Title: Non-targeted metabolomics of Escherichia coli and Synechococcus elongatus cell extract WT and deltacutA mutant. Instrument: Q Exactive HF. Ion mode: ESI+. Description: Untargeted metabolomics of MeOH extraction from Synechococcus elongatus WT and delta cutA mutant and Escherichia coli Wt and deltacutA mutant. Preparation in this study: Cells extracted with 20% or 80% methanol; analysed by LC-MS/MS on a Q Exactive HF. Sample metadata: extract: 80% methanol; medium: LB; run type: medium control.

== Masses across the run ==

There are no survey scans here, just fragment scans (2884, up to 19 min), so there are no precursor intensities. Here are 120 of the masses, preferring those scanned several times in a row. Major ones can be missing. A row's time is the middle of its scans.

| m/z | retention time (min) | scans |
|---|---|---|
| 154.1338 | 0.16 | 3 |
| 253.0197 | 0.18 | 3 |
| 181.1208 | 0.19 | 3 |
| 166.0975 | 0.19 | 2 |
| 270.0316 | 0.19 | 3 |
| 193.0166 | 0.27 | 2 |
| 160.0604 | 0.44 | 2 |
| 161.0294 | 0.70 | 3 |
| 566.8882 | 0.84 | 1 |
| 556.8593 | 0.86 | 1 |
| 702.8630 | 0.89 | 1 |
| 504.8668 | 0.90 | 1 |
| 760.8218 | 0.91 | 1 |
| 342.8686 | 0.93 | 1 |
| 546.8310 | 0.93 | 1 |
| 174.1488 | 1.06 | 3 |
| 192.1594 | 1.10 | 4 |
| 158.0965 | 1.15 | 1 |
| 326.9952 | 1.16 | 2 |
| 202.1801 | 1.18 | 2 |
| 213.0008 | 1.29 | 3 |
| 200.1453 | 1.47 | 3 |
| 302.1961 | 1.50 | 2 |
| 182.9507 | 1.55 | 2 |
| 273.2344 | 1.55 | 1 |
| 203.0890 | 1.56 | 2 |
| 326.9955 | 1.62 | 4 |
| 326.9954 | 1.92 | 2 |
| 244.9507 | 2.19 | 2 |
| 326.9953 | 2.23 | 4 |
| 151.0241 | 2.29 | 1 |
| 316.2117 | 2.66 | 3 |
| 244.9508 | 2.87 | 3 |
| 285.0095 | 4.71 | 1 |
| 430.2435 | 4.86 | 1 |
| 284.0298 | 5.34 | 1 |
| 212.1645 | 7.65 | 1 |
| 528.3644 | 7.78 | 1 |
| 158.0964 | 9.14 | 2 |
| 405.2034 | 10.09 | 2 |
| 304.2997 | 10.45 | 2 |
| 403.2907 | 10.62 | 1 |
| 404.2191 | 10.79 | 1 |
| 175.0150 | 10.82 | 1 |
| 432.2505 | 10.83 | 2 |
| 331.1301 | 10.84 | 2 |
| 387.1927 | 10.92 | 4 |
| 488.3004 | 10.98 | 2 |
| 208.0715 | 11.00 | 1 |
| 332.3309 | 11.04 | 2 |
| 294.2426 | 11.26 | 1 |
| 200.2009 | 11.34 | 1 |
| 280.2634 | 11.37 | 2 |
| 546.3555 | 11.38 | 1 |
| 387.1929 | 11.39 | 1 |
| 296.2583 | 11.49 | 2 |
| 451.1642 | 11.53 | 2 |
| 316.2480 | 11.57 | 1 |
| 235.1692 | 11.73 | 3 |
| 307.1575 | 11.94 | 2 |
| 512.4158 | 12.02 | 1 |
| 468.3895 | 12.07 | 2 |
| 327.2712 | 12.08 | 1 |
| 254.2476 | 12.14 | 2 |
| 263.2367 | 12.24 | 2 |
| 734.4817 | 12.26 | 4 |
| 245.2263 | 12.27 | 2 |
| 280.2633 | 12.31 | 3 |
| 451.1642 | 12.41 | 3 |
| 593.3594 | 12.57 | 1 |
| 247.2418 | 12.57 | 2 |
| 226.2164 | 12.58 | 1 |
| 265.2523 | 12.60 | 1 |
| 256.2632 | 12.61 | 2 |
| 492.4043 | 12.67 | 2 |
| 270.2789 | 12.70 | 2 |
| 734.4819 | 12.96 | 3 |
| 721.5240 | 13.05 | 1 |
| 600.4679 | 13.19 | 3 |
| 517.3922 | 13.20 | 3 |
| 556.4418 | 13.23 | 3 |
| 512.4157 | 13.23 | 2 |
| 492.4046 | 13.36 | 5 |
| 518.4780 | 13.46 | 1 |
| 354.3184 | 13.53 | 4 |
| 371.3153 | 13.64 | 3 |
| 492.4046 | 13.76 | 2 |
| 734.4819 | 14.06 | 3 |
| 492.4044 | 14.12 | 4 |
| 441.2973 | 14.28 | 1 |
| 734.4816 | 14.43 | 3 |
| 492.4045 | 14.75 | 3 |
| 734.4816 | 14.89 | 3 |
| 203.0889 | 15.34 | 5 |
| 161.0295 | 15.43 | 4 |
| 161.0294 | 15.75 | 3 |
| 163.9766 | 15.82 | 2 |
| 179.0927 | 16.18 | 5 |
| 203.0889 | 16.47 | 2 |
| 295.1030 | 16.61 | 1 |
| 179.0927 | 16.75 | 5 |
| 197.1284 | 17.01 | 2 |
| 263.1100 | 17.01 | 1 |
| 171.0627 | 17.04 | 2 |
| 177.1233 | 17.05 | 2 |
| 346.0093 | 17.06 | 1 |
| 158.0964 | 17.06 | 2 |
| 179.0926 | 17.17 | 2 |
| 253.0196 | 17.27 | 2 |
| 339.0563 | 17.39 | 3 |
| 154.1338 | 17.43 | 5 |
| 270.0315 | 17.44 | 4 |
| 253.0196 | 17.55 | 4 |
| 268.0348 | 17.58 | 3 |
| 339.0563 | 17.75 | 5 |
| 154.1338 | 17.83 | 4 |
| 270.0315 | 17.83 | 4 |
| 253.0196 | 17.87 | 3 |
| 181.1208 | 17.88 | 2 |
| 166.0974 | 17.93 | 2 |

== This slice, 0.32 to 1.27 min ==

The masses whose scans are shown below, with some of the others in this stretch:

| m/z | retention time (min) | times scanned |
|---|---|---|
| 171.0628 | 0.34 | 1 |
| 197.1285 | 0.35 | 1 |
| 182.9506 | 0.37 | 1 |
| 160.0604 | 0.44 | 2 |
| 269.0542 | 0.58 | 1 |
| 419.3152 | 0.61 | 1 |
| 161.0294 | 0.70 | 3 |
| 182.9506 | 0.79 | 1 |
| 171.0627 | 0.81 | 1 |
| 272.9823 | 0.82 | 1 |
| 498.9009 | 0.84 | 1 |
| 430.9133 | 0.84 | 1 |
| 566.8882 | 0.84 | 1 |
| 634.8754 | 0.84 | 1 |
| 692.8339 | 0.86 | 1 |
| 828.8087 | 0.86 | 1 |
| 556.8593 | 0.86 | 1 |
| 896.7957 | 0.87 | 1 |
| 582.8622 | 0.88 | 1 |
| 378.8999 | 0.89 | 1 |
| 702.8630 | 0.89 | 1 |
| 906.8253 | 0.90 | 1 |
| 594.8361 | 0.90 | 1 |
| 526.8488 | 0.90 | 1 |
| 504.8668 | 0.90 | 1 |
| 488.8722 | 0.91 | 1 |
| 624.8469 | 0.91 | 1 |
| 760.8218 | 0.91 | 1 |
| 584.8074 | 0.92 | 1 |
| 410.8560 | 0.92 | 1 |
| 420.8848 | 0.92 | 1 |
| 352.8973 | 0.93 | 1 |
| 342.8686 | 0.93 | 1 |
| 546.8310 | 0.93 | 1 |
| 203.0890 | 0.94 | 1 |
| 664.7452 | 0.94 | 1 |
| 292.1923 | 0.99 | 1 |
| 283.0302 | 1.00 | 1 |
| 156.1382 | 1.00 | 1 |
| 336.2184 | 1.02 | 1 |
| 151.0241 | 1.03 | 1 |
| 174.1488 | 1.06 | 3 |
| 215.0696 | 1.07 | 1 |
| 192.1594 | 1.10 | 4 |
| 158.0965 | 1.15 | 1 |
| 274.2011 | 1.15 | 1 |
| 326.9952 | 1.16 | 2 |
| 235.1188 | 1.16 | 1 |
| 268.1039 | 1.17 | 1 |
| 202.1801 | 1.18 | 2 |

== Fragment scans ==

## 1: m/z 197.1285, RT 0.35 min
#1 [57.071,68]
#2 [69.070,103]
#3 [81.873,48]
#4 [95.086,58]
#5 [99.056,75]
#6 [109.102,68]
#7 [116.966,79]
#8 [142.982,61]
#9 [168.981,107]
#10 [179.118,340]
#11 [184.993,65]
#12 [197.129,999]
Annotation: The ion is C10H17N2O2+. (p = 1.00).
Peak assignments:
57.071 = C4H9+
69.070 = C5H9+
95.086 = C7H11+
99.056 = C4H7N2O+ (loss of C6H10O)
109.102 = C8H13+ (loss of C2H4N2O2)
179.118 = C10H15N2O+ (loss of H2O)
197.129 = C10H17N2O2+ (precursor)

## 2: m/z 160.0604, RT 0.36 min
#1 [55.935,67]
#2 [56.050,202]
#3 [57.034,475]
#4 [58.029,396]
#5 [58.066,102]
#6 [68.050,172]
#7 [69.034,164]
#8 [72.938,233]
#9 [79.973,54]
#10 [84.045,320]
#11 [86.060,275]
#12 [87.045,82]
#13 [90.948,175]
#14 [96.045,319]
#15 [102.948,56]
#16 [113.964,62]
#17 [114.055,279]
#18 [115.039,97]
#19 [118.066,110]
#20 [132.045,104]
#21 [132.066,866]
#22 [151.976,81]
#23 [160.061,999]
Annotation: The ion is C6H10NO4+. (p = 0.99).
Structure candidates for C6H11NO5 [M+H-H2O]+, most likely first:
3-amino-4,5-dihydroxy-6-(hydroxymethyl)oxan-2-one, NC1C(=O)OC(CO)C(O)C1O 8%
2-amino-2-[(3R,4S)-3,4-dihydroxyoxolan-2-yl]acetic acid, NC(C(=O)O)C1OCC(O)C1O 3%
not listed 89%
Peak assignments:
56.050 = C3H6N+
57.034 = C3H5O+
58.029 = C2H4NO+
58.066 = C3H8N+
68.050 = C4H6N+ (loss of C2H4O4)
69.034 = C4H5O+ (loss of C2H5NO3)
84.045 = C4H6NO+ (loss of C2H4O3)
86.060 = C4H8NO+ (loss of C2H2O3)
87.045 = C4H7O2+ (loss of C2H3NO2)
96.045 = C5H6NO+ (loss of CH2O2 + H2O)
114.055 = C5H8NO2+ (loss of CH2O2)
115.039 = C5H7O3+ (loss of CH3NO)
132.066 = C5H10NO3+ (loss of CO)
160.061 = C6H10NO4+ (precursor)

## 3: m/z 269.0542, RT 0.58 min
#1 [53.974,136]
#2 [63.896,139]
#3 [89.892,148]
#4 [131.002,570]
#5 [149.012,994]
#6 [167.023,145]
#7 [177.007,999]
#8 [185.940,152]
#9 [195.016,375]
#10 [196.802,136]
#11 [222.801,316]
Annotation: Reads as metal adduct ion. (p = 0.77)

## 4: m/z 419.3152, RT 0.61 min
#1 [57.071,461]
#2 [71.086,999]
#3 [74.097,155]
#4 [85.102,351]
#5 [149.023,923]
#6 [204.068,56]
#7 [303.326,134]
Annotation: Formula only (level 4): C26H42O4, [M+H]+.
Peak assignments:
57.071 = C4H9+
71.086 = C5H11+
85.102 = C6H13+
149.023 = C8H5O3+

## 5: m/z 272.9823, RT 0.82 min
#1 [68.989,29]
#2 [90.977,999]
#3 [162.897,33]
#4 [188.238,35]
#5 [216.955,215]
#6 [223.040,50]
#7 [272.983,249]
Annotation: Reads as inorganic or metal-containing ion. (p = 0.65)

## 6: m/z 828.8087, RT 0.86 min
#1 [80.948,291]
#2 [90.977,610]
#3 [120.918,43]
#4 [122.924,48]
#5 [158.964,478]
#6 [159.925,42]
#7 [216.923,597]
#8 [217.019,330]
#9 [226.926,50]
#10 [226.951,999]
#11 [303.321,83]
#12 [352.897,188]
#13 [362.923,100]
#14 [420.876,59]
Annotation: Likely salt cluster ion: C11H11O22ClNa13+. (p = 0.81)

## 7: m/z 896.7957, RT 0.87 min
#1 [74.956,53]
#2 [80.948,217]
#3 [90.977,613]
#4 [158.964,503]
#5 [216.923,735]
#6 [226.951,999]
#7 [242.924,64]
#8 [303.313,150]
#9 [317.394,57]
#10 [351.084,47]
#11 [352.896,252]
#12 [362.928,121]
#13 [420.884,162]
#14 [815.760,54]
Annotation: Likely salt cluster ion: C12H12O24ClNa14+. (p = 0.86)

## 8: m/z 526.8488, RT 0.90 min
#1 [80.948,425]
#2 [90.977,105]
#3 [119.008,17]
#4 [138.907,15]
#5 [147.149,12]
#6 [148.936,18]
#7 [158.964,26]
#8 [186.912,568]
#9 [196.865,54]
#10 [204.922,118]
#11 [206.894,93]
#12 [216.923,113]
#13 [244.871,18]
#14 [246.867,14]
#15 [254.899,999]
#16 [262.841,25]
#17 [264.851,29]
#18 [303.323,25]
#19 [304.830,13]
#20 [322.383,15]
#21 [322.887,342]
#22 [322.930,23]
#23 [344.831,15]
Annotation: Reads as inorganic or metal-containing ion. (p = 0.80)

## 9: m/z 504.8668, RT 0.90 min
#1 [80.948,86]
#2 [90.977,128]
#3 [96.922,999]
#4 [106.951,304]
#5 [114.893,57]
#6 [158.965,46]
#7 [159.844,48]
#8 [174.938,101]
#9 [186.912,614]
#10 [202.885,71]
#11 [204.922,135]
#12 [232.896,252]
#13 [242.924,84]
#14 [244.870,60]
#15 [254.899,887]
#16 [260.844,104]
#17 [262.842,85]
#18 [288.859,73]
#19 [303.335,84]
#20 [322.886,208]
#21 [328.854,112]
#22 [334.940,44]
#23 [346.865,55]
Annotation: Reads as inorganic or metal-containing ion. (p = 0.80)

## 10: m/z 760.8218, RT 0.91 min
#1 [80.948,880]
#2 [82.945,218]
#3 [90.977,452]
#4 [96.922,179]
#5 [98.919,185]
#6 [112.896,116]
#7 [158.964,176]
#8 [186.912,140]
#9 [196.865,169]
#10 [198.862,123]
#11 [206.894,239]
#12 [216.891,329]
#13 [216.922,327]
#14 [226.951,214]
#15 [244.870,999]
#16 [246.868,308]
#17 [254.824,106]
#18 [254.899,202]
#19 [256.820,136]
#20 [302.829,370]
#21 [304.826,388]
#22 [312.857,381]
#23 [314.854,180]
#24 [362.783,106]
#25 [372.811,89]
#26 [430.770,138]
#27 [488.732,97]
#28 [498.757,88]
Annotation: Likely salt cluster ion: C10H10O20ClNa12+. This scan alone may not settle the call. (p = 0.73)

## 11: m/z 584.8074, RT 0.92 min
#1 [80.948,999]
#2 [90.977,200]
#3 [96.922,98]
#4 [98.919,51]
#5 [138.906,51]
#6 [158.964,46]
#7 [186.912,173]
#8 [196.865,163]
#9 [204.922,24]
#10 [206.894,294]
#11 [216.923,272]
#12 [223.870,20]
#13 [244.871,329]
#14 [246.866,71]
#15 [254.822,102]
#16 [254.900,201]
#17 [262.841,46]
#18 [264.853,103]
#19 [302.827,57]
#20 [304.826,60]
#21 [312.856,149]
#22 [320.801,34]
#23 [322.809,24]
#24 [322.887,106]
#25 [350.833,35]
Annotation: Reads as inorganic or metal-containing ion. (p = 0.65)

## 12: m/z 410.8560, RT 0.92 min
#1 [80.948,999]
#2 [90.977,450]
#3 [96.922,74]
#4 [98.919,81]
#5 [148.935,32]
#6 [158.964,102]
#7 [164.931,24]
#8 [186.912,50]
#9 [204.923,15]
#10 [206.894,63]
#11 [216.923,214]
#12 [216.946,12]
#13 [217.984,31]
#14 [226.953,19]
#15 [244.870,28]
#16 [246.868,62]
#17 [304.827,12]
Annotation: Reads as inorganic or metal-containing ion. (p = 0.80)

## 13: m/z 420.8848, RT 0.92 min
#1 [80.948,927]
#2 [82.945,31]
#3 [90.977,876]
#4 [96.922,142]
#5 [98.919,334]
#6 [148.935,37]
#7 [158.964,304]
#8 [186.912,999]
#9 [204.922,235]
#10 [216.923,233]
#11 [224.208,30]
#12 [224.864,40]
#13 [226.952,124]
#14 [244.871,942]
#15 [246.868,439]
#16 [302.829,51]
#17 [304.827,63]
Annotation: Reads as inorganic or metal-containing ion. (p = 0.80)

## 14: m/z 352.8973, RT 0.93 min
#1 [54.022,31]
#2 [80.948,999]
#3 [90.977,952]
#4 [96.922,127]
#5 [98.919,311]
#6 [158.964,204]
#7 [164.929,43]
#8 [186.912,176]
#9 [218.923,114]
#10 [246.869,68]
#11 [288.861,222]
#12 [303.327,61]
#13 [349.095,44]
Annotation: Reads as inorganic or metal-containing ion. (p = 0.80)

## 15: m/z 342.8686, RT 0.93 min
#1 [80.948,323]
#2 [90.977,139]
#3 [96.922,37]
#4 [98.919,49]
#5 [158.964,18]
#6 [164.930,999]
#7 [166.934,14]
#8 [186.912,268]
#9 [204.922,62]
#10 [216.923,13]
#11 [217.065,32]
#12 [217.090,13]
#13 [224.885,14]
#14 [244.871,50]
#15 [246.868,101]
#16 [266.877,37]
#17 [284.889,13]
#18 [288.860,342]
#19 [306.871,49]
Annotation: Reads as inorganic or metal-containing ion. (p = 0.80)

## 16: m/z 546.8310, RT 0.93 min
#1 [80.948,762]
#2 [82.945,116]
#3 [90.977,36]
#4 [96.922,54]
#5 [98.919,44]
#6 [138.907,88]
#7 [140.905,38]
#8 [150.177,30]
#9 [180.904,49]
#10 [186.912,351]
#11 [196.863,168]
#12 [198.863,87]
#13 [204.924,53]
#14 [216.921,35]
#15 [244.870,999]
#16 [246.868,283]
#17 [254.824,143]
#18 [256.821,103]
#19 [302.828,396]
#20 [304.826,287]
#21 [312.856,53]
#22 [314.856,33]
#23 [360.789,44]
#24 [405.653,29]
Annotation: Reads as inorganic or metal-containing ion. (p = 0.80)

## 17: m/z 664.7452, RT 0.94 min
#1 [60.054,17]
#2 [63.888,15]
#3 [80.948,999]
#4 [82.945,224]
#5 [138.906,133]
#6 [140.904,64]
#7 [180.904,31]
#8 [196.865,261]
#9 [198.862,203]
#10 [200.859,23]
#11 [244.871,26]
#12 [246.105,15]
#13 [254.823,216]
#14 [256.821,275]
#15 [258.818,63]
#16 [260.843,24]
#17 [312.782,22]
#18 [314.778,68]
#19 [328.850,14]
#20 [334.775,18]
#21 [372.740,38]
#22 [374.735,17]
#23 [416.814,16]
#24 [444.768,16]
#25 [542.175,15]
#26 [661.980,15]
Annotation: Reads as inorganic or metal-containing ion. (p = 0.80)

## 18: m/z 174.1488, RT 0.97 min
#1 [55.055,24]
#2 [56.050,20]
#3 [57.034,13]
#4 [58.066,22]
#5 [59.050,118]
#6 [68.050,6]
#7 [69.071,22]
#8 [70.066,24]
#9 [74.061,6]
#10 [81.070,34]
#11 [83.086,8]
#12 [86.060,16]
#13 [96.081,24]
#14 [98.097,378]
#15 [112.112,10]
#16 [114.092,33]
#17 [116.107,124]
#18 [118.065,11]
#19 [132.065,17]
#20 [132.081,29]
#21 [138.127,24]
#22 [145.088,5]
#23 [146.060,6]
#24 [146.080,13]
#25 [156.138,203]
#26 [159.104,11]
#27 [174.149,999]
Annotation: The ion is C9H20NO2+. (p = 1.00).
Peak assignments:
55.055 = C4H7+
56.050 = C3H6N+
58.066 = C3H8N+
59.050 = C3H7O+
69.071 = C5H9+
70.066 = C4H8N+
81.070 = C6H9+
86.060 = C4H8NO+ (loss of C5H12O)
96.081 = C6H10N+
98.097 = C6H12N+ (loss of C3H8O2)
114.092 = C6H12NO+ (loss of C3H8O)
116.107 = C6H14NO+ (loss of C3H6O)
138.127 = C9H16N+ (loss of 2 H2O)
156.138 = C9H18NO+ (loss of H2O)
174.149 = C9H20NO2+ (precursor)

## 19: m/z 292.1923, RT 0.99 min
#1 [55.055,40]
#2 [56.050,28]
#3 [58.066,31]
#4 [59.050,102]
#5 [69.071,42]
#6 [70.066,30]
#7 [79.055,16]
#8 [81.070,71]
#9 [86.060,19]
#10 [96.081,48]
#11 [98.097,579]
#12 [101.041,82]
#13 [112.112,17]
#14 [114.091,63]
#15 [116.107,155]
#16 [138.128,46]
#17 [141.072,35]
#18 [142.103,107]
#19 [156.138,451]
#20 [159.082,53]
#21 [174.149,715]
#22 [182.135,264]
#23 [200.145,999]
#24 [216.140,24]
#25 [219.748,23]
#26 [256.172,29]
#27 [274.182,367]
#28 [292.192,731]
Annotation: Tentative composition C17H26NO3+. (p = 0.59).
Peak assignments:
55.055 = C4H7+
59.050 = C3H7O+
69.071 = C5H9+
81.070 = C6H9+
96.081 = C6H10N+
98.097 = C6H12N+
114.091 = C6H12NO+
116.107 = C6H14NO+
138.128 = C9H16N+
156.138 = C9H18NO+
174.149 = C9H20NO2+
292.192 = C17H26NO3+ (precursor)

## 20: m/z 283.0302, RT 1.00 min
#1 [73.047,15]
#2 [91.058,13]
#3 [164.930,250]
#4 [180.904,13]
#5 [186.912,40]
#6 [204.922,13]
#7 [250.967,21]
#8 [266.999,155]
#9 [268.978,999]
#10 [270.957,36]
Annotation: Reads as inorganic or metal-containing ion. (p = 0.80)

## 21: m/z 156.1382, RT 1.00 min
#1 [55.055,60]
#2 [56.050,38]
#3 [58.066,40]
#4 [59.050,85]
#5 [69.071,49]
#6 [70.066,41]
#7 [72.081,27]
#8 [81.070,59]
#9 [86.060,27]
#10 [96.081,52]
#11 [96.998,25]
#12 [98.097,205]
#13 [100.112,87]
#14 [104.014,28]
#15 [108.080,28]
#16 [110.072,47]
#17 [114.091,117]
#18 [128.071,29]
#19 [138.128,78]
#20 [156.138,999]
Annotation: The ion is C9H18NO+. May be an in-source fragment. (p = 0.99).
Peak assignments:
55.055 = C4H7+
56.050 = C3H6N+
58.066 = C3H8N+ (loss of C6H10O)
59.050 = C3H7O+ (loss of C6H11N)
69.071 = C5H9+ (loss of C4H9NO)
70.066 = C4H8N+ (loss of C5H10O)
72.081 = C4H10N+ (loss of C5H8O)
81.070 = C6H9+ (loss of C3H9NO)
86.060 = C4H8NO+ (loss of C5H10)
96.081 = C6H10N+ (loss of C3H8O)
98.097 = C6H12N+ (loss of C3H6O)
100.112 = C6H14N+ (loss of C3H4O)
114.091 = C6H12NO+ (loss of C3H6)
138.128 = C9H16N+ (loss of H2O)
156.138 = C9H18NO+ (precursor)

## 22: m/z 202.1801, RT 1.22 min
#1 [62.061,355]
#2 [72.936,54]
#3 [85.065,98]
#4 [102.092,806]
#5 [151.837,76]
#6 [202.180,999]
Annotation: [M+H]+ of C11H23NO2, probably 4-Hydroxy-1-(2-hydroxyethyl)-2,2,6,6-tetramethylpiperidine, CC1(C)CC(O)CC(C)(C)N1CCO. (p = 0.78). Likely class: Piperidines.
Structure candidates for C11H23NO2 [M+H]+, most likely first:
4-Hydroxy-1-(2-hydroxyethyl)-2,2,6,6-tetramethylpiperidine, CC1(C)CC(O)CC(C)(C)N1CCO 78%
1-(2-hydroxyethyl)-2,2,5,6-tetramethylpiperidin-4-ol, CC1C(O)CC(C)(C)N(CCO)C1C 4%
1-(2-hydroxyethyl)-2,2,5,5-tetramethylpiperidin-4-ol, CC1(C)CN(CCO)C(C)(C)CC1O 4%
not listed 14%
Peak assignments:
62.061 = C2H8NO+
85.065 = C5H9O+
102.092 = C5H12NO+
202.180 = C11H24NO2+ (precursor)

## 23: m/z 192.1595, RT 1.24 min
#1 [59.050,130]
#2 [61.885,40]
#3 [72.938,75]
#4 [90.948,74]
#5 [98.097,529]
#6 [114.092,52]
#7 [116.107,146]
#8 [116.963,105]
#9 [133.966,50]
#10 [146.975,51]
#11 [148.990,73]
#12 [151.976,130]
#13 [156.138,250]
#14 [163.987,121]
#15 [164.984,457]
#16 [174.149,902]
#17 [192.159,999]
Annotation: [M+H]+ of C9H21NO3, probably Triisopropanolamine, CC(O)CN(CC(C)O)CC(C)O. (p = 0.71).
Structure candidates for C9H21NO3 [M+H]+, most likely first:
Triisopropanolamine, CC(O)CN(CC(C)O)CC(C)O 71%
1-[2-hydroxypropan-2-yl(1-hydroxypropyl)amino]propan-1-ol, CCC(O)N(C(O)CC)C(C)(C)O 5%
not listed 24%
Peak assignments:
59.050 = C3H7O+
98.097 = C6H12N+
114.092 = C6H12NO+
116.107 = C6H14NO+ (loss of C3H8O2)
156.138 = C9H18NO+ (loss of 2 H2O)
174.149 = C9H20NO2+ (loss of H2O)
192.159 = C9H22NO3+ (precursor)

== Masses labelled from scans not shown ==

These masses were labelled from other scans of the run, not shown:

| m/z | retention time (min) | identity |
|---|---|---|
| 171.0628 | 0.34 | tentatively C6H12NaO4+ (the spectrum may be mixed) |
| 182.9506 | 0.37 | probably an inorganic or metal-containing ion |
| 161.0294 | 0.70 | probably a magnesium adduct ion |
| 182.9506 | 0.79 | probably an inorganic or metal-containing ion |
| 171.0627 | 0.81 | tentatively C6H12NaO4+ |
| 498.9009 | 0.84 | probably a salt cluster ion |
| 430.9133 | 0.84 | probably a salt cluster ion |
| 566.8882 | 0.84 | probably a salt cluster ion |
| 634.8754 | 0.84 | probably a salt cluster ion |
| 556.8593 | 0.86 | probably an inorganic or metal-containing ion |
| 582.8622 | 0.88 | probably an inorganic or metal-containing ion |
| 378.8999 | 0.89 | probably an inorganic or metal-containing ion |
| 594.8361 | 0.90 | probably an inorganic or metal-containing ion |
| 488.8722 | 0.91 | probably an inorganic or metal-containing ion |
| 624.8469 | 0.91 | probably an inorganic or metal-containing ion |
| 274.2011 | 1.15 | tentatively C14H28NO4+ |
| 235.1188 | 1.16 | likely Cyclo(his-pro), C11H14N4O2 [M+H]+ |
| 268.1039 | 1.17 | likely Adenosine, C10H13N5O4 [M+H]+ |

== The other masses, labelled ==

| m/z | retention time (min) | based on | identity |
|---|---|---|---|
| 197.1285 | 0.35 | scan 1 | C10H17N2O2+ |
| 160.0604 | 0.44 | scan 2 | C6H10NO4+ |
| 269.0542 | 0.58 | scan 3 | probably a metal adduct ion |
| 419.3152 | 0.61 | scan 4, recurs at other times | probably C26H42O4 [M+H]+ (perhaps background, or a peak's tail) |
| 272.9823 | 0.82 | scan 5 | probably an inorganic or metal-containing ion |
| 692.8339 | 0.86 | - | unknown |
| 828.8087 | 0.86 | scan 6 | probably a salt cluster ion |
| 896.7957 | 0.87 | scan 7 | probably a salt cluster ion |
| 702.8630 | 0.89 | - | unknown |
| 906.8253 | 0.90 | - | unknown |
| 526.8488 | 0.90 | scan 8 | probably an inorganic or metal-containing ion |
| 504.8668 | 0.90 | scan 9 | probably an inorganic or metal-containing ion |
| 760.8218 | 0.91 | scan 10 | probably a salt cluster ion |
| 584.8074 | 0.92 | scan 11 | probably an inorganic or metal-containing ion |
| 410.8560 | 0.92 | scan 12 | probably an inorganic or metal-containing ion |
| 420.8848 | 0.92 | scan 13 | probably an inorganic or metal-containing ion |
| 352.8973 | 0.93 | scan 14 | probably an inorganic or metal-containing ion |
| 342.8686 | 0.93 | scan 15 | probably an inorganic or metal-containing ion |
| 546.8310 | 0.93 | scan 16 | probably an inorganic or metal-containing ion |
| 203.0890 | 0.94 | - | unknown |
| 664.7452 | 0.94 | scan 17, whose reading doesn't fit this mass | unknown |
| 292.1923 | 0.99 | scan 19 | tentatively C17H26NO3+ |
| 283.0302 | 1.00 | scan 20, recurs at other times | probably an inorganic or metal-containing ion (perhaps background, or a peak's tail) |
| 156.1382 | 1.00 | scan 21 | C9H18NO+ |
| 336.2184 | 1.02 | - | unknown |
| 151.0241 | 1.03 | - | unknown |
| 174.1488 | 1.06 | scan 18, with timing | probably [M+H-H2O]+ of the molecule that gives 192.1594 (likely Triisopropanolamine), usually a lab contaminant |
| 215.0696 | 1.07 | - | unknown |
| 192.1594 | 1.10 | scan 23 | likely Triisopropanolamine, C9H21NO3 [M+H]+, usually a lab contaminant |
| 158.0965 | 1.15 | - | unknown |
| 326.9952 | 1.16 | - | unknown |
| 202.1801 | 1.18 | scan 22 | likely 4-Hydroxy-1-(2-hydroxyethyl)-2,2,6,6-tetramethylpiperidine, C11H23NO2 [M+H]+, usually a lab contaminant |

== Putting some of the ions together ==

- At 1.10 min, 2 masses probably come from one molecule, likely Triisopropanolamine (C9H21NO3), usually a lab contaminant: 192.1594 [M+H]+ and 174.1488 [M+H-H2O]+.